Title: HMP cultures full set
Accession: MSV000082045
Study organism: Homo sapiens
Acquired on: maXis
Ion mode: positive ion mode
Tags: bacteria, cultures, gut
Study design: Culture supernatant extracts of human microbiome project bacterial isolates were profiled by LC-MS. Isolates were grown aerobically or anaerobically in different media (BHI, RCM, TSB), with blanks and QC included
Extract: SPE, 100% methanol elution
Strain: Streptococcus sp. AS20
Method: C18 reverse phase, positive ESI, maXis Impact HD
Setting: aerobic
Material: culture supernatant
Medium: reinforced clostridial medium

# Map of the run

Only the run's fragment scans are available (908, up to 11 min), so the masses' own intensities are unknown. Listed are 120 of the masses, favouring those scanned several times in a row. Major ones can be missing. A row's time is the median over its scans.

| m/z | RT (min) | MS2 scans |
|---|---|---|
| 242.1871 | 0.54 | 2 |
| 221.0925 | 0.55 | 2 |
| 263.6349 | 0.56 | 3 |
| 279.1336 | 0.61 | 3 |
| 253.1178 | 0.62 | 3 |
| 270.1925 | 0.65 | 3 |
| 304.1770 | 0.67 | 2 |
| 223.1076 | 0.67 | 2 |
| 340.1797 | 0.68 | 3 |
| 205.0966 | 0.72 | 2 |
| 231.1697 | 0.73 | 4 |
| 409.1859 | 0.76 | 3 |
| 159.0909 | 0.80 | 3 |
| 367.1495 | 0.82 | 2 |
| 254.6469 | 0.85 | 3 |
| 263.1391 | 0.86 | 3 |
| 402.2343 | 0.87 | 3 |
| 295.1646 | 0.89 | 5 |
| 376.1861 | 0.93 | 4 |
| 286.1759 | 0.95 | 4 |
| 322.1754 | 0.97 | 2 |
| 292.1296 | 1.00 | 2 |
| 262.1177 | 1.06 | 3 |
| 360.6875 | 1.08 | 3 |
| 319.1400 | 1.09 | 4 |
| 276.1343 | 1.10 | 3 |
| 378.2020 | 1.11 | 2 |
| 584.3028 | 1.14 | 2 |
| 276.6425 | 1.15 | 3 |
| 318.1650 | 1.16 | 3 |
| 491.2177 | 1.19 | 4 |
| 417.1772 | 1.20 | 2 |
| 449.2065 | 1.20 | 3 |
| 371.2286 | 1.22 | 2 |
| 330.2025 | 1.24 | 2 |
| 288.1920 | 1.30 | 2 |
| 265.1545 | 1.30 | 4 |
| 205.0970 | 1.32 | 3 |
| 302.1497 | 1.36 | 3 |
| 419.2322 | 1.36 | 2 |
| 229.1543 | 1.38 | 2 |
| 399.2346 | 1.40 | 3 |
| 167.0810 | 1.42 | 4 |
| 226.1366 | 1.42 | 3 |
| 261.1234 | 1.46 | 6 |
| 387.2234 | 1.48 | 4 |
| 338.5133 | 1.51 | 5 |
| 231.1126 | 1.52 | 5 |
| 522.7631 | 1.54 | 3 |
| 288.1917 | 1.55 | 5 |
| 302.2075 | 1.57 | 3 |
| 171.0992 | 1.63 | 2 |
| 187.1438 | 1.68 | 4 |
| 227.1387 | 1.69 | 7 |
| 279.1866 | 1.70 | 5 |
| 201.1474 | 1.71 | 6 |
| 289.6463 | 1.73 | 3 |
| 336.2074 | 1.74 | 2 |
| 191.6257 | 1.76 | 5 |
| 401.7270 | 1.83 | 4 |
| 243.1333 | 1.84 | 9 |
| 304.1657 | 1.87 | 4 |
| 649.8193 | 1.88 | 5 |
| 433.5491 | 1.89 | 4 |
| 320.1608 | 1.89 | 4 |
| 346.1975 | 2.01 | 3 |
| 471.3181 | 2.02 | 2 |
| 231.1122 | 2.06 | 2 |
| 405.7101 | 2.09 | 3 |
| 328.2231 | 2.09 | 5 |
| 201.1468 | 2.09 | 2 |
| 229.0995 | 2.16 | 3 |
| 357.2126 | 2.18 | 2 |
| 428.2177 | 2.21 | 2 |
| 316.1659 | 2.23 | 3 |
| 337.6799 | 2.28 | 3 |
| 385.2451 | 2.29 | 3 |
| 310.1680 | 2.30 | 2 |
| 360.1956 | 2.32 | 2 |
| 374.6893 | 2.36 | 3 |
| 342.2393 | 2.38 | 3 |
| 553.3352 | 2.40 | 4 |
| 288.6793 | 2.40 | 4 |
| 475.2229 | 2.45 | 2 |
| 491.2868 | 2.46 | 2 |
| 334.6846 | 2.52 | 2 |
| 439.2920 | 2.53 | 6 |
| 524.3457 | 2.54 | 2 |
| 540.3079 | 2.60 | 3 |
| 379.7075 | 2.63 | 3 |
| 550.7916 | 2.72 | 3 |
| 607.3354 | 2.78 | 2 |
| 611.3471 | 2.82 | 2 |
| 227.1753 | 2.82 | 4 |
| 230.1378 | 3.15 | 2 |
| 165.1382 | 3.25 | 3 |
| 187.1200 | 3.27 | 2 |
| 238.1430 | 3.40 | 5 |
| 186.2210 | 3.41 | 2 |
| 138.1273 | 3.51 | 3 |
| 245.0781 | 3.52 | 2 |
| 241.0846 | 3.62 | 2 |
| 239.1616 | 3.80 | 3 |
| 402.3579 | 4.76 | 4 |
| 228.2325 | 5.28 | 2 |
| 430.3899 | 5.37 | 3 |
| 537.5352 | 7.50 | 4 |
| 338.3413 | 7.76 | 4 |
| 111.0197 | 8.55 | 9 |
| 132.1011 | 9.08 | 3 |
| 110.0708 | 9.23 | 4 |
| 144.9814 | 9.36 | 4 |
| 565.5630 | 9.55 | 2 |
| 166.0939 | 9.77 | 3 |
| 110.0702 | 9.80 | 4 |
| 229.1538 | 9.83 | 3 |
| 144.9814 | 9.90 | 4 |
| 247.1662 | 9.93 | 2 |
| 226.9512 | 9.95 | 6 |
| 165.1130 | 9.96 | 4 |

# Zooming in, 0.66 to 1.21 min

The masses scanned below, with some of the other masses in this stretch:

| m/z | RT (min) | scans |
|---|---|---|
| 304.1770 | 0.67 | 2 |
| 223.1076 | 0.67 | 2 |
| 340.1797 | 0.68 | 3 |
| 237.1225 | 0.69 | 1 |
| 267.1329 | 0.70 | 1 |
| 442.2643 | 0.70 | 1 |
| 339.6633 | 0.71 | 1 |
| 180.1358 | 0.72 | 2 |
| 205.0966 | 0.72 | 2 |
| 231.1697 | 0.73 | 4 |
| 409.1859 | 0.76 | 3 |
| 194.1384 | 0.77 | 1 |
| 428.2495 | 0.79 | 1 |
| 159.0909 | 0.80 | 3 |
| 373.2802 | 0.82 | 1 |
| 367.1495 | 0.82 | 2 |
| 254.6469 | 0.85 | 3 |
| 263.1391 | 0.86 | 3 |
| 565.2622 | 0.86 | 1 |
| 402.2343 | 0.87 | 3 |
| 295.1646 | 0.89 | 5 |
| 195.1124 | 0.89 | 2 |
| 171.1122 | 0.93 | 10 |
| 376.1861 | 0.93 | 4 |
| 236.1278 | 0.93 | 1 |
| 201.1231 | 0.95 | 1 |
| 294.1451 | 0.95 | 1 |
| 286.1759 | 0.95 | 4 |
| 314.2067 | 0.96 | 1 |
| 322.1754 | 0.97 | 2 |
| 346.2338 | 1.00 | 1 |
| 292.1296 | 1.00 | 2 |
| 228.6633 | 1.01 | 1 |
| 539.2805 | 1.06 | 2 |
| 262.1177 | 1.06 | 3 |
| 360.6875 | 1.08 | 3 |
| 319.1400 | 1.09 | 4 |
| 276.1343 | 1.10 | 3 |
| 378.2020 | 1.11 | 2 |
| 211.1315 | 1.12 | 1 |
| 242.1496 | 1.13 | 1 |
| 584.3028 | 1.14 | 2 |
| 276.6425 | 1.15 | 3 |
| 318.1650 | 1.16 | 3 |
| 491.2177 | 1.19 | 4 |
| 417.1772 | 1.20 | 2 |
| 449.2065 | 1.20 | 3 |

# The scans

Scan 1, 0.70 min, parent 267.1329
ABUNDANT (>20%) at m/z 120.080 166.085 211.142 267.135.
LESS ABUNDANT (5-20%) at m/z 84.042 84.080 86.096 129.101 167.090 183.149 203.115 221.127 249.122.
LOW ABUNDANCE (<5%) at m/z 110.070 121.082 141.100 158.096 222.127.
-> Likely H-Thr-Phe-OH, CC(O)C(N)C(=O)NC(Cc1ccccc1)C(=O)O or a close isomer (C13H18N2O4, [M+H]+). Likely class: Carboxylic acids and derivatives.
Annotated peaks: m/z 267.135 C13H19N2O4+ precursor; m/z 249.122 C13H17N2O3+ (H2O lost); m/z 221.127 C12H17N2O2+ (CH2O2 lost); m/z 211.142 C11H19N2O2+ (C2O2 lost); m/z 203.115 C12H15N2O+ (CH2O2 + H2O lost); m/z 183.149 C10H19N2O+ (C3O3 lost); m/z 166.085 C9H12NO2+; m/z 129.101 C6H13N2O+; m/z 86.096 C5H12N+; m/z 84.080 C5H10N+

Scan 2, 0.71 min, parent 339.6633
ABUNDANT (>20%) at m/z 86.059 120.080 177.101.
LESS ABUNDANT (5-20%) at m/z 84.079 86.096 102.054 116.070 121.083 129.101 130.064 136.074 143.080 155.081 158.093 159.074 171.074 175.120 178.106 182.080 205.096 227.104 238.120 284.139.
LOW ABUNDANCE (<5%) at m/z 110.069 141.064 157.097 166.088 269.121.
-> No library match. No confident formula. Fragments with one fitting formula: 130.064 C9H8N+, 116.070 C5H10NO2+, 102.054 C4H8NO2+, 86.096 C5H12N+, 86.059 C4H8NO+, 84.079 C5H10N+.

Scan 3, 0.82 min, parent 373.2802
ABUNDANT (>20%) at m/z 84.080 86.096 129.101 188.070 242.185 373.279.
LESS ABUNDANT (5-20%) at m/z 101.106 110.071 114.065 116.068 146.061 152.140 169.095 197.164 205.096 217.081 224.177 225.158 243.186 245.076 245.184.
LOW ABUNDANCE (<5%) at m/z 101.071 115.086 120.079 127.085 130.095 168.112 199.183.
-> Tentatively Lys-Ile-Leu, CCC(C)C(NC(=O)C(N)CCCCN)C(=O)NC(CC(C)C)C(=O)O or a related isomer (C18H36N4O4, [M+H]+).
Annotated peaks: m/z 373.279 C18H37N4O4+ precursor; m/z 245.184 C12H25N2O3+; m/z 242.185 C12H24N3O2+; m/z 225.158 C12H21N2O2+; m/z 205.096 C11H13N2O2+; m/z 197.164 C11H21N2O+; m/z 188.070 C11H10NO2+; m/z 168.112 C8H14N3O+; m/z 129.101 C6H13N2O+; m/z 115.086 C5H11N2O+; m/z 114.065 C4H8N3O+; m/z 110.071 C5H8N3+; m/z 101.106 C5H13N2+; m/z 101.071 C4H9N2O+; m/z 86.096 C5H12N+; m/z 84.080 C5H10N+

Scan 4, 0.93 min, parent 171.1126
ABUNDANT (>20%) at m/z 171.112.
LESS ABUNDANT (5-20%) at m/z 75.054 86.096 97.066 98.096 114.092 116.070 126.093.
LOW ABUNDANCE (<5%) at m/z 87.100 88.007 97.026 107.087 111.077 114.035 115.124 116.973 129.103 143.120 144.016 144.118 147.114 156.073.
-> Ion C8H15N2O2+, likely [M+H]+ of C8H14N2O2; structure open.

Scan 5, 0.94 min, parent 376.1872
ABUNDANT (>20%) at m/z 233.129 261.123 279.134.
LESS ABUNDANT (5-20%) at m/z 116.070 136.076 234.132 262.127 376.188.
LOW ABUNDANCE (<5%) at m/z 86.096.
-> Likely Pro-Tyr-Pro, O=C(NC(Cc1ccc(O)cc1)C(=O)N1CCCC1C(=O)O)C1CCCN1 or a close isomer (C19H25N3O5, [M+H]+).
Annotated peaks: m/z 376.188 C19H26N3O5+ precursor; m/z 279.134 C14H19N2O4+ (C5H7NO lost); m/z 261.123 C14H17N2O3+; m/z 233.129 C13H17N2O2+; m/z 136.076 C8H10NO+; m/z 116.070 C5H10NO2+; m/z 86.096 C5H12N+

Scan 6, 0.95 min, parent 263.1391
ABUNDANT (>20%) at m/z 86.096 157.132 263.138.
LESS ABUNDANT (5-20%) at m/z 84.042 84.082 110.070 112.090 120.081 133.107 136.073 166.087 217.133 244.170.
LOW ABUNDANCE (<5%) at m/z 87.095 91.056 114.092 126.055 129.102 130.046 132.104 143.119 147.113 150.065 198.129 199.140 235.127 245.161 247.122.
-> Best ion formula, uncertain: C14H19N2O3+.

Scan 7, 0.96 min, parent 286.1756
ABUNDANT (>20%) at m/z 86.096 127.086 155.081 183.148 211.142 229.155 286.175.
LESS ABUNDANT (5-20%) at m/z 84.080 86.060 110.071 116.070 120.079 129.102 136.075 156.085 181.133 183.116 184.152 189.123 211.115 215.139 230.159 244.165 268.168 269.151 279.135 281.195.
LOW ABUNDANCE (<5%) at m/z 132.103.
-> Ion C13H24N3O4+, likely [M+H]+ of C13H23N3O4; structure open. A better scan would help confirm this.
Annotated peaks: m/z 286.175 C13H24N3O4+ precursor; m/z 244.165 C11H22N3O3+ (C2H2O lost); m/z 229.155 C11H21N2O3+ (C2H3NO lost); m/z 211.142 C11H19N2O2+ (C2H5NO2 lost); m/z 189.123 C8H17N2O3+ (C5H7NO lost); m/z 183.148 C10H19N2O+; m/z 181.133 C10H17N2O+; m/z 155.081 C7H11N2O2+; m/z 136.075 C8H10NO+; m/z 129.102 C6H13N2O+; m/z 127.086 C6H11N2O+; m/z 116.070 C5H10NO2+; m/z 110.071 C5H8N3+; m/z 86.096 C5H12N+; m/z 86.060 C4H8NO+; m/z 84.080 C5H10N+

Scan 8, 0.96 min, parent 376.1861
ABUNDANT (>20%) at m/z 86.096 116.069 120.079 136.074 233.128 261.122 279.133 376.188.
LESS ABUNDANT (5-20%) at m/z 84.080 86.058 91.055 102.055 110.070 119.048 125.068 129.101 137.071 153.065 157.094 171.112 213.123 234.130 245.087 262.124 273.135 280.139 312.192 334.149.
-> Best ion formula, uncertain: C19H26N3O5+.
Possible structures for C19H25N3O5 [M+H]+ (probability): Tyr-Pro-Pro, NC(Cc1ccc(O)cc1)C(=O)N1CCCC1C(=O)N1CCCC1C(=O)O 20%; Pro-Tyr-Pro, O=C(NC(Cc1ccc(O)cc1)C(=O)N1CCCC1C(=O)O)C1CCCN1 14%; not listed 66%
Annotated peaks: m/z 376.188 C19H26N3O5+ precursor; m/z 279.133 C14H19N2O4+ (C5H7NO lost); m/z 261.122 C14H17N2O3+; m/z 233.128 C13H17N2O2+; m/z 213.123 C10H17N2O3+; m/z 171.112 C8H15N2O2+; m/z 153.065 C7H9N2O2+; m/z 137.071 C7H9N2O+; m/z 136.074 C8H10NO+; m/z 129.101 C6H13N2O+; m/z 119.048 C8H7O+; m/z 116.069 C5H10NO2+; m/z 110.070 C5H8N3+; m/z 102.055 C4H8NO2+; m/z 91.055 C7H7+; m/z 86.096 C5H12N+; m/z 86.058 C4H8NO+; m/z 84.080 C5H10N+

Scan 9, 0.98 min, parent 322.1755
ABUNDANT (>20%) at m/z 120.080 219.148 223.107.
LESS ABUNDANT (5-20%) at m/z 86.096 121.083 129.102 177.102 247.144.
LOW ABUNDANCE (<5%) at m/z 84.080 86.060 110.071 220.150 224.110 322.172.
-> Likely Val-Phe-Gly, CC(C)C(N)C(=O)NC(Cc1ccccc1)C(=O)NCC(=O)O or a close isomer (C16H23N3O4, [M+H]+). Likely class: Polypeptides.
Annotated peaks: m/z 322.172 C16H24N3O4+ precursor; m/z 247.144 C14H19N2O2+ (C2H5NO2 lost); m/z 223.107 C11H15N2O3+ (C5H9NO lost); m/z 219.148 C13H19N2O+; m/z 177.102 C10H13N2O+; m/z 129.102 C6H13N2O+; m/z 86.096 C5H12N+; m/z 84.080 C5H10N+

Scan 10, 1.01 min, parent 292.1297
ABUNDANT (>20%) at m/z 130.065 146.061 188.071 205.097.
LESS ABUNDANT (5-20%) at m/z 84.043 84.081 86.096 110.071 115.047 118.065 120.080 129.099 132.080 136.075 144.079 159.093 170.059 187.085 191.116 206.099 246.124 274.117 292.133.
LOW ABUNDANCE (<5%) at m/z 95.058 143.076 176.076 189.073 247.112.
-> Likely NC(CO)C(=O)NC(Cc1c[nH]c2ccccc12)C(=O)O or a close isomer (C14H17N3O4, [M+H]+). Likely class: Carboxylic acids and derivatives.
Annotated peaks: m/z 274.117 C14H16N3O3+ (H2O lost); m/z 246.124 C13H16N3O2+ (CH2O2 lost); m/z 205.097 C11H13N2O2+ (C3H5NO2 lost); m/z 191.116 C11H15N2O+; m/z 188.071 C11H10NO2+; m/z 187.085 C11H11N2O+; m/z 170.059 C11H8NO+; m/z 144.079 C10H10N+; m/z 136.075 C8H10NO+; m/z 132.080 C9H10N+; m/z 130.065 C9H8N+; m/z 118.065 C8H8N+; m/z 110.071 C5H8N3+; m/z 86.096 C5H12N+; m/z 84.081 C5H10N+; m/z 84.043 C4H6NO+

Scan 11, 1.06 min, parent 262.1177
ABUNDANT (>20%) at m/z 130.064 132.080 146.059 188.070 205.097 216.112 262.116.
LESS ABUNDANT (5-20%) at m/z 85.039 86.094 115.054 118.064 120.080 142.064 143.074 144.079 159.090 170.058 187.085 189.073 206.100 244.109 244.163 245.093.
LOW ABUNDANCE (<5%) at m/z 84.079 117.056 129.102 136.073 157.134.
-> Tentatively Glycyl-tryptophan, NCC(=O)NC(Cc1c[nH]c2ccccc12)C(=O)O or a related isomer (C13H15N3O3, [M+H]+). Likely class: Carboxylic acids and derivatives.
Annotated peaks: m/z 262.116 C13H16N3O3+ precursor; m/z 216.112 C12H14N3O+ (CH2O2 lost); m/z 205.097 C11H13N2O2+ (C2H3NO lost); m/z 188.070 C11H10NO2+ (C2H6N2O lost); m/z 187.085 C11H11N2O+ (C2H5NO2 lost); m/z 170.058 C11H8NO+ (C2H8N2O2 lost); m/z 159.090 C10H11N2+; m/z 146.059 C9H8NO+; m/z 144.079 C10H10N+; m/z 142.064 C10H8N+; m/z 132.080 C9H10N+; m/z 130.064 C9H8N+; m/z 118.064 C8H8N+; m/z 115.054 C9H7+; m/z 85.039 C3H5N2O+; m/z 84.079 C5H10N+

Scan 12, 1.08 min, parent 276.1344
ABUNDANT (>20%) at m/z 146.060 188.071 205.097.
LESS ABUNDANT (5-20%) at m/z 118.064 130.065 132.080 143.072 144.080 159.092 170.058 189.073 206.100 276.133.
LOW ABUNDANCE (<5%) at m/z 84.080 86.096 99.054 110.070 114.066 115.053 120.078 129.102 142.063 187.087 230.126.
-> Likely Alanyl-tryptophan, CC(N)C(=O)NC(Cc1c[nH]c2ccccc12)C(=O)O or a close isomer (C14H17N3O3, [M+H]+). Likely class: Carboxylic acids and derivatives.
Annotated peaks: m/z 276.133 C14H18N3O3+ precursor; m/z 205.097 C11H13N2O2+ (C3H5NO lost); m/z 188.071 C11H10NO2+ (C3H8N2O lost); m/z 187.087 C11H11N2O+ (C3H7NO2 lost); m/z 170.058 C11H8NO+; m/z 159.092 C10H11N2+; m/z 146.060 C9H8NO+; m/z 144.080 C10H10N+; m/z 132.080 C9H10N+; m/z 130.065 C9H8N+; m/z 129.102 C6H13N2O+; m/z 118.064 C8H8N+; m/z 115.053 C9H7+; m/z 99.054 C4H7N2O+; m/z 86.096 C5H12N+

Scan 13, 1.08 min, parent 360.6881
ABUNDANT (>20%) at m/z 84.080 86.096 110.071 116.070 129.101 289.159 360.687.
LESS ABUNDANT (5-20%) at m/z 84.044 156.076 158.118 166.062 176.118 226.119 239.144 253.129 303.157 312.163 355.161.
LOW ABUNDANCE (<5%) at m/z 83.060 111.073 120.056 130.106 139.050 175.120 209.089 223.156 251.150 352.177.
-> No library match. No confident formula. Fragments with one fitting formula: 158.118 C8H16NO2+, 116.070 C5H10NO2+, 86.096 C5H12N+, 84.080 C5H10N+, 84.044 C4H6NO+.

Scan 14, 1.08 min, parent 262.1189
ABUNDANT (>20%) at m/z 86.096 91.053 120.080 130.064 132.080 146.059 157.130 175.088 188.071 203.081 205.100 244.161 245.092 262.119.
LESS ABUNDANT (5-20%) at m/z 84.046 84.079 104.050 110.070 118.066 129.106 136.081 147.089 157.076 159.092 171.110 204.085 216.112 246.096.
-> Ion C13H16N3O3+, likely [M+H]+ of C13H15N3O3; structure open.
Possible structures for C13H15N3O3 [M+H]+ (probability): Glycyl-tryptophan, NCC(=O)NC(Cc1c[nH]c2ccccc12)C(=O)O 25%; Trp-gly, NC(Cc1c[nH]c2ccccc12)C(=O)NCC(=O)O 6%; not listed 69%
Annotated peaks: m/z 262.119 C13H16N3O3+ precursor; m/z 245.092 C13H13N2O3+ (NH3 lost); m/z 216.112 C12H14N3O+ (CH2O2 lost); m/z 203.081 C11H11N2O2+ (C2H5NO lost); m/z 188.071 C11H10NO2+ (C2H6N2O lost); m/z 159.092 C10H11N2+; m/z 157.076 C10H9N2+; m/z 146.059 C9H8NO+; m/z 132.080 C9H10N+; m/z 130.064 C9H8N+; m/z 110.070 C5H8N3+; m/z 104.050 C7H6N+; m/z 91.053 C7H7+; m/z 86.096 C5H12N+; m/z 84.079 C5H10N+

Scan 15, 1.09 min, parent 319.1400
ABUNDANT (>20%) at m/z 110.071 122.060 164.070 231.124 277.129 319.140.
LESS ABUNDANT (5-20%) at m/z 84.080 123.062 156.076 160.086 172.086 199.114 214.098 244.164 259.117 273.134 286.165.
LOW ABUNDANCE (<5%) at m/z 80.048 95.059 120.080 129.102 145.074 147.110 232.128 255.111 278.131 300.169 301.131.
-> Ion C15H19N4O4+, likely [M+H]+ of C15H18N4O4; structure open. Likely class: Carboxylic acids and derivatives.
Possible structures for C15H18N4O4 [M+H]+ (probability): CC(=O)c1cccn1CCC(=O)NC(Cc1cnc[nH]1)C(=O)O (in silico) 17%; not listed 83%
Annotated peaks: m/z 319.140 C15H19N4O4+ precursor; m/z 273.134 C14H17N4O2+ (CH2O2 lost); m/z 259.117 C13H15N4O2+ (C2H4O2 lost); m/z 231.124 C12H15N4O+ (C3H4O3 lost); m/z 172.086 C10H10N3+; m/z 164.070 C9H10NO2+; m/z 160.086 C9H10N3+; m/z 156.076 C6H10N3O2+; m/z 129.102 C6H13N2O+; m/z 122.060 C7H8NO+; m/z 110.071 C5H8N3+; m/z 84.080 C5H10N+; m/z 80.048 C5H6N+

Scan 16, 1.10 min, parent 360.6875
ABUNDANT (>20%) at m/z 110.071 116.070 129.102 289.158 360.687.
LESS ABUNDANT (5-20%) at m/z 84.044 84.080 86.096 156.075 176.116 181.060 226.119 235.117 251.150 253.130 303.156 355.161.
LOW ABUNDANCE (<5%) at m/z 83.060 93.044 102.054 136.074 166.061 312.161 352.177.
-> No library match. No confident formula. Fragments with one fitting formula: 116.070 C5H10NO2+, 86.096 C5H12N+, 84.080 C5H10N+, 84.044 C4H6NO+.

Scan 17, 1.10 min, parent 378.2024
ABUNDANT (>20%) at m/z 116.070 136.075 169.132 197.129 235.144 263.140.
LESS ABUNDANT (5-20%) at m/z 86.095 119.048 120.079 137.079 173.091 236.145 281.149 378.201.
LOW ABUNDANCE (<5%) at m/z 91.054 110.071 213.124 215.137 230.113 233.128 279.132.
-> Tentatively Tyr-Val-Pro, CC(C)C(NC(=O)C(N)Cc1ccc(O)cc1)C(=O)N1CCCC1C(=O)O or a related isomer (C19H27N3O5, [M+H]+). Likely class: Carboxylic acids and derivatives.
Annotated peaks: m/z 378.201 C19H28N3O5+ precursor; m/z 281.149 C14H21N2O4+ (C5H7NO lost); m/z 263.140 C17H17N3+•; m/z 235.144 C13H19N2O2+; m/z 173.091 C7H13N2O3+; m/z 169.132 C9H17N2O+; m/z 136.075 C8H10NO+; m/z 119.048 C8H7O+; m/z 116.070 C5H10NO2+; m/z 86.095 C5H12N+

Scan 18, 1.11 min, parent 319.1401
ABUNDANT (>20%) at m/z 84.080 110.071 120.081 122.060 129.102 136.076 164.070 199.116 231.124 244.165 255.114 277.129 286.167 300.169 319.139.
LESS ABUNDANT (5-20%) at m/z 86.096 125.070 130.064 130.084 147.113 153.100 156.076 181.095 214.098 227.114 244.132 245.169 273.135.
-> Ion C15H19N4O4+, likely [M+H]+ of C15H18N4O4; structure open. A better scan would help confirm this.
Annotated peaks: m/z 319.139 C15H19N4O4+ precursor; m/z 227.114 C9H15N4O3+ (C6H4O lost); m/z 181.095 C9H13N2O2+; m/z 164.070 C9H10NO2+; m/z 156.076 C6H10N3O2+; m/z 136.076 C8H10NO+; m/z 130.064 C9H8N+; m/z 129.102 C6H13N2O+; m/z 125.070 C6H9N2O+; m/z 122.060 C7H8NO+; m/z 110.071 C5H8N3+; m/z 86.096 C5H12N+; m/z 84.080 C5H10N+

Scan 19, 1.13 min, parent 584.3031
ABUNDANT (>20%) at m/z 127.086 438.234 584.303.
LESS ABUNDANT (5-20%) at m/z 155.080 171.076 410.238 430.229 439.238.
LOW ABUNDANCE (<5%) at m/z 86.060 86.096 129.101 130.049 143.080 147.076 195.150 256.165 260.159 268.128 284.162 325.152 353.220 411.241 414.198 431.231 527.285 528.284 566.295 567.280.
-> Ion C25H42N7O9+, likely [M+H]+ of C25H41N7O9; structure open.
Annotated peaks: m/z 584.303 C25H42N7O9+ precursor; m/z 438.234 C20H32N5O6+; m/z 353.220 C22H29N2O2+; m/z 325.152 C16H23NO6+•; m/z 171.076 C7H11N2O3+; m/z 155.080 C7H11N2O2+; m/z 147.076 C5H11N2O3+; m/z 143.080 C6H11N2O2+; m/z 130.049 C5H8NO3+; m/z 129.101 C6H13N2O+; m/z 127.086 C6H11N2O+; m/z 86.096 C5H12N+; m/z 86.060 C4H8NO+

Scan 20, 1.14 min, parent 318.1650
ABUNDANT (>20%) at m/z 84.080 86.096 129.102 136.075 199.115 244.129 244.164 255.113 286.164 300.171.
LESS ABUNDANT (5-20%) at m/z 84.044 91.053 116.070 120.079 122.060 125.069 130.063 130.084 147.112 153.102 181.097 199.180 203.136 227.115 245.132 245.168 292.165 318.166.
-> Best ion formula, uncertain: C13H24N3O6+. Possibly formed in the source.
Annotated peaks: m/z 318.166 C13H24N3O6+ precursor; m/z 244.164 C11H22N3O3+ (C2H2O3 lost); m/z 227.115 C11H17NO4+•; m/z 199.180 C11H23N2O+; m/z 181.097 C9H13N2O2+; m/z 153.102 C8H13N2O+; m/z 147.112 C6H15N2O2+; m/z 136.075 C8H10NO+; m/z 130.084 C6H12NO2+; m/z 130.063 C9H8N+; m/z 129.102 C6H13N2O+; m/z 125.069 C6H9N2O+; m/z 122.060 C7H8NO+; m/z 116.070 C5H10NO2+; m/z 91.053 C7H7+; m/z 86.096 C5H12N+; m/z 84.080 C5H10N+; m/z 84.044 C4H6NO+

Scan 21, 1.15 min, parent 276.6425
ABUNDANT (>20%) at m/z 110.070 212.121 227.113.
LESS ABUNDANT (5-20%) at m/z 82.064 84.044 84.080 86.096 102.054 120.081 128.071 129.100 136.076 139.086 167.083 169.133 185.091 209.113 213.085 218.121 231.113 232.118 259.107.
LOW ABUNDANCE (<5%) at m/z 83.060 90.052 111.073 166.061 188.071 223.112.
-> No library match. No confident formula.

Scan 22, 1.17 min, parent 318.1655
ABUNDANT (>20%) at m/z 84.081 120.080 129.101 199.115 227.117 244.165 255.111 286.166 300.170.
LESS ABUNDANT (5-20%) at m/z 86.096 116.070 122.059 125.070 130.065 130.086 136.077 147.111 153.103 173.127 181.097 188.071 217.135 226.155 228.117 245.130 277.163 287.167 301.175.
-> Best ion formula, uncertain: C13H24N3O6+. Possibly formed in the source.

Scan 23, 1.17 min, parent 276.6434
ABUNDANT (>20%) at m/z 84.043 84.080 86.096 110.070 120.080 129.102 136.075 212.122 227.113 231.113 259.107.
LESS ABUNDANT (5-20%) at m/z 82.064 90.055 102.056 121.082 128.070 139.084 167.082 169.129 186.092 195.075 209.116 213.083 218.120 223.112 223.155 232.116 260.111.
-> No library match. No confident formula.

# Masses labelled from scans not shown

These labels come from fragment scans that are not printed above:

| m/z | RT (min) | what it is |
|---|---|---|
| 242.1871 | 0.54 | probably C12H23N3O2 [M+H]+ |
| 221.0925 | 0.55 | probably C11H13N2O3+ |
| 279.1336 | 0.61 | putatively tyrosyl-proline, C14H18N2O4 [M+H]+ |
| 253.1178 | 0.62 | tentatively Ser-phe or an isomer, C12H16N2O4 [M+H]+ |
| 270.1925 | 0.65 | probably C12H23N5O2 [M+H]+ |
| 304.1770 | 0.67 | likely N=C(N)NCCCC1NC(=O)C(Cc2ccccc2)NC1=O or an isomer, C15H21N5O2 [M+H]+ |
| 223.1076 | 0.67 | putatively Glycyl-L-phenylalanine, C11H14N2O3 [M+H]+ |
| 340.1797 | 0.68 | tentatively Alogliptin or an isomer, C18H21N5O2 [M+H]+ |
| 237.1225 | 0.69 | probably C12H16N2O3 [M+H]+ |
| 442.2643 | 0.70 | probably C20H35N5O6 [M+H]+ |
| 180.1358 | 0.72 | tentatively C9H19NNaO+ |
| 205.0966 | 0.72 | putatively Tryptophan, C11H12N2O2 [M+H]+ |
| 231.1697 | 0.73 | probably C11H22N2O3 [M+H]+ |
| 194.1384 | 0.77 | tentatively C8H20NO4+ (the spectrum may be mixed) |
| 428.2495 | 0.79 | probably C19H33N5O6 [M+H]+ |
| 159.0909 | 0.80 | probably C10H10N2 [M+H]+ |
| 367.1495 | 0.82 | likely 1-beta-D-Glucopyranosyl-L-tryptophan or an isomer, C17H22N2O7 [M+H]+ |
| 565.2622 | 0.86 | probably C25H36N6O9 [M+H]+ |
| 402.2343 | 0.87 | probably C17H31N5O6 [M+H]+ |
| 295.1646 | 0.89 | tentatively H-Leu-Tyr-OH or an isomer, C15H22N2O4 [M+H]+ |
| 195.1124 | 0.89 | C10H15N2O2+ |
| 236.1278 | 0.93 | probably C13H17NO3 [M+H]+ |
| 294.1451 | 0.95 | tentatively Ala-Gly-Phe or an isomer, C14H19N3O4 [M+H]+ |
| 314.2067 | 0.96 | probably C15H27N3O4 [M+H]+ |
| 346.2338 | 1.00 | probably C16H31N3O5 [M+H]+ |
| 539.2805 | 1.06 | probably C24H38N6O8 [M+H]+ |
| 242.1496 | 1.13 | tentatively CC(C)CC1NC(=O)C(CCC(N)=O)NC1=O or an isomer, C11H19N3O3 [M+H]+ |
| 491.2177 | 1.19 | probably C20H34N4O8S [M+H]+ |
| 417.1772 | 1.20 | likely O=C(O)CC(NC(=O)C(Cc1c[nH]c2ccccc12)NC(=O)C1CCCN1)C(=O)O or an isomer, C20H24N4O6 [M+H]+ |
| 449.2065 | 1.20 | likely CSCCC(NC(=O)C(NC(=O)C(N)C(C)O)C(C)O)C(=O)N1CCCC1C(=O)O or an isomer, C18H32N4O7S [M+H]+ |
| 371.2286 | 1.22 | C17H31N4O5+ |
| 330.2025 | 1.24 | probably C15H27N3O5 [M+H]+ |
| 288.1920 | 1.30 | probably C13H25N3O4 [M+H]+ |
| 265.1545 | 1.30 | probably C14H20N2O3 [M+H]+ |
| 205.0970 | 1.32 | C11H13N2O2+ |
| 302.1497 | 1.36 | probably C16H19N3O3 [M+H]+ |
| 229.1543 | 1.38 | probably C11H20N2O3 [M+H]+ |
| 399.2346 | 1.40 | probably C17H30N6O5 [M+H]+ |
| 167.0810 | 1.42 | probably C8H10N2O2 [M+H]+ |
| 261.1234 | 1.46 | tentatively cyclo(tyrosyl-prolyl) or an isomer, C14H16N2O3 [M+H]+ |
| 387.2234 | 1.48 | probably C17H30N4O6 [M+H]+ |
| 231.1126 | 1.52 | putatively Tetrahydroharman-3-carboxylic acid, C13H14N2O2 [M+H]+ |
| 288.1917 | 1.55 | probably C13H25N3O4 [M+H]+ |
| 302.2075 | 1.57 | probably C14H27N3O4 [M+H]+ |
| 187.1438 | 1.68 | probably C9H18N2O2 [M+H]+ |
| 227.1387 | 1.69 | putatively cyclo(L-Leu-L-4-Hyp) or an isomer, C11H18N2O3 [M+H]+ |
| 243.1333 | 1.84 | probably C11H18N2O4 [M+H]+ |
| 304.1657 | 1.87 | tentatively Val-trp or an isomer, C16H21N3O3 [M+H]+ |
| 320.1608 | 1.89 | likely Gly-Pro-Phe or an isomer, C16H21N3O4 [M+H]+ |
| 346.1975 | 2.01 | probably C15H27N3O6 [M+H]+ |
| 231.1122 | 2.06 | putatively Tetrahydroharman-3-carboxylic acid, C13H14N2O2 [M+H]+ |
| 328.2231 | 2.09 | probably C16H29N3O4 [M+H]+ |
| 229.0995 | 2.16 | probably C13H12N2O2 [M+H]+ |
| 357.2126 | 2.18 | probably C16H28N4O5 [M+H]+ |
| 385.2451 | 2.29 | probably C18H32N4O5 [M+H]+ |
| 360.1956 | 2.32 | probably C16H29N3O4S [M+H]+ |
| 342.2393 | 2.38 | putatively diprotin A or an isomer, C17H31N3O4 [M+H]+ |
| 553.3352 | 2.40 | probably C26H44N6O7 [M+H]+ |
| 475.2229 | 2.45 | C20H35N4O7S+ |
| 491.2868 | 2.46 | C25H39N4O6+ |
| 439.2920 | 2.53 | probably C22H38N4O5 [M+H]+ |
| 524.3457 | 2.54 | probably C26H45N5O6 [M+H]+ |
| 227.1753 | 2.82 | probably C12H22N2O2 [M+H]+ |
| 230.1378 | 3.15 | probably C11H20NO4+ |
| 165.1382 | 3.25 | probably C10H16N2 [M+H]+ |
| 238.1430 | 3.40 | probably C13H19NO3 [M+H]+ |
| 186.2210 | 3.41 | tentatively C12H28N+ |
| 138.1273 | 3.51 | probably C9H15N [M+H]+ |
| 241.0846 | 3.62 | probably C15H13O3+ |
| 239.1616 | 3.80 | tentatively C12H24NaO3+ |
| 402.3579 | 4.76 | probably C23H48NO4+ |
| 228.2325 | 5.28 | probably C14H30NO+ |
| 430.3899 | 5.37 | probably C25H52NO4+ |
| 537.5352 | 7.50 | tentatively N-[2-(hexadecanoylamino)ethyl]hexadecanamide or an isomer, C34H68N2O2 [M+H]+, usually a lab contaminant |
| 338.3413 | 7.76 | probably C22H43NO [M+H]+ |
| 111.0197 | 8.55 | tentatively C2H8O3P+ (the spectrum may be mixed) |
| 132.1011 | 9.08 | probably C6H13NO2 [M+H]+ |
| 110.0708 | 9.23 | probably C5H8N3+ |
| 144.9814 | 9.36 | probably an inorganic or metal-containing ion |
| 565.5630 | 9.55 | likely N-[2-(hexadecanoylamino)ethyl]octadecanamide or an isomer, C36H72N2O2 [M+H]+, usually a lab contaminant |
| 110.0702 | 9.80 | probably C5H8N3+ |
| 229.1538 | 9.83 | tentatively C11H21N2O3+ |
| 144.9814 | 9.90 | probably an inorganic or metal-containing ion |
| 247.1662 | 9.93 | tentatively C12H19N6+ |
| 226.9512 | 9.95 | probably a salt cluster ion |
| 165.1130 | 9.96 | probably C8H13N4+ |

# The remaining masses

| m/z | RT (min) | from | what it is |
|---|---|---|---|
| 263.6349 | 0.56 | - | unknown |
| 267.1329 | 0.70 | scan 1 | likely H-Thr-Phe-OH or an isomer, C13H18N2O4 [M+H]+ |
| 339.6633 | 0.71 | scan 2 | unknown |
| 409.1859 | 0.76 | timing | probably [2M+H]+ of the molecule that gives 205.0966 (putatively Tryptophan) |
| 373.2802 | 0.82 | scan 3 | tentatively Lys-Ile-Leu or an isomer, C18H36N4O4 [M+H]+ |
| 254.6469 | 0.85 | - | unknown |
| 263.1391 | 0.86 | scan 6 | tentatively C14H19N2O3+ |
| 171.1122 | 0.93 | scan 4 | probably C8H14N2O2 [M+H]+ |
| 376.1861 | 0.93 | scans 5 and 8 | likely Pro-Tyr-Pro or an isomer, C19H25N3O5 [M+H]+ |
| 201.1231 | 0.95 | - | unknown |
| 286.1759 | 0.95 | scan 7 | probably C13H23N3O4 [M+H]+ |
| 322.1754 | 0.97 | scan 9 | likely Val-Phe-Gly or an isomer, C16H23N3O4 [M+H]+ |
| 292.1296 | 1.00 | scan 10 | likely NC(CO)C(=O)NC(Cc1c[nH]c2ccccc12)C(=O)O or an isomer, C14H17N3O4 [M+H]+ |
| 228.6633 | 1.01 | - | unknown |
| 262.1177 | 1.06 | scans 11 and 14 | tentatively Glycyl-tryptophan or an isomer, C13H15N3O3 [M+H]+ |
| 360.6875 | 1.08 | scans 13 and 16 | unknown |
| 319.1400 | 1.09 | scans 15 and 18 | probably C15H18N4O4 [M+H]+ |
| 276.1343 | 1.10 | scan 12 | likely Alanyl-tryptophan or an isomer, C14H17N3O3 [M+H]+ |
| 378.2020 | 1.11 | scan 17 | tentatively Tyr-Val-Pro or an isomer, C19H27N3O5 [M+H]+ |
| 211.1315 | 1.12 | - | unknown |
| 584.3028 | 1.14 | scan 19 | probably C25H41N7O9 [M+H]+ |
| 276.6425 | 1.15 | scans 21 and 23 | unknown |
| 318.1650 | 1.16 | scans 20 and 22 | tentatively C13H24N3O6+ |
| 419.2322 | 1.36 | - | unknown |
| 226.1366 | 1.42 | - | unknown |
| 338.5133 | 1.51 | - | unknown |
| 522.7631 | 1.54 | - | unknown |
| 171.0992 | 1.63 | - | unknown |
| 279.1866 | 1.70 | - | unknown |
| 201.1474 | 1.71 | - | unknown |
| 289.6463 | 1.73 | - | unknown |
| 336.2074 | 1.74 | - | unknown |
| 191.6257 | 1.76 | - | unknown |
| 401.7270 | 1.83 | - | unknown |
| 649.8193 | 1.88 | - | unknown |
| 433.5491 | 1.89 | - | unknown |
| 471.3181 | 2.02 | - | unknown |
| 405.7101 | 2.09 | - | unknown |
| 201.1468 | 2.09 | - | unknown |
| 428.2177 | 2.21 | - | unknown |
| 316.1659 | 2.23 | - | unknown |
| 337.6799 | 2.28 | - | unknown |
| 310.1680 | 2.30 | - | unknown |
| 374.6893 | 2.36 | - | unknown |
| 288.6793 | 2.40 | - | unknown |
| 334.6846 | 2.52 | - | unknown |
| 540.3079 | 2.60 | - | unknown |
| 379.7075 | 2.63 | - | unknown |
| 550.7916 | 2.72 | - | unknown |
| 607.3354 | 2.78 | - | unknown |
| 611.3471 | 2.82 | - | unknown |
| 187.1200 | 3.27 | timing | probably [M+Na]+ of the molecule that gives 165.1382 (C10H16N2) |
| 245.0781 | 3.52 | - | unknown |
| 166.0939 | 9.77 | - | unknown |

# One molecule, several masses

- At 0.72 min, 2 masses probably come from one molecule, putatively Tryptophan (C11H12N2O2): 205.0966 [M+H]+ and 409.1859 [2M+H]+.
- At 3.25 min, 2 masses probably come from one molecule, C10H16N2: 165.1382 [M+H]+ and 187.1200 [M+Na]+.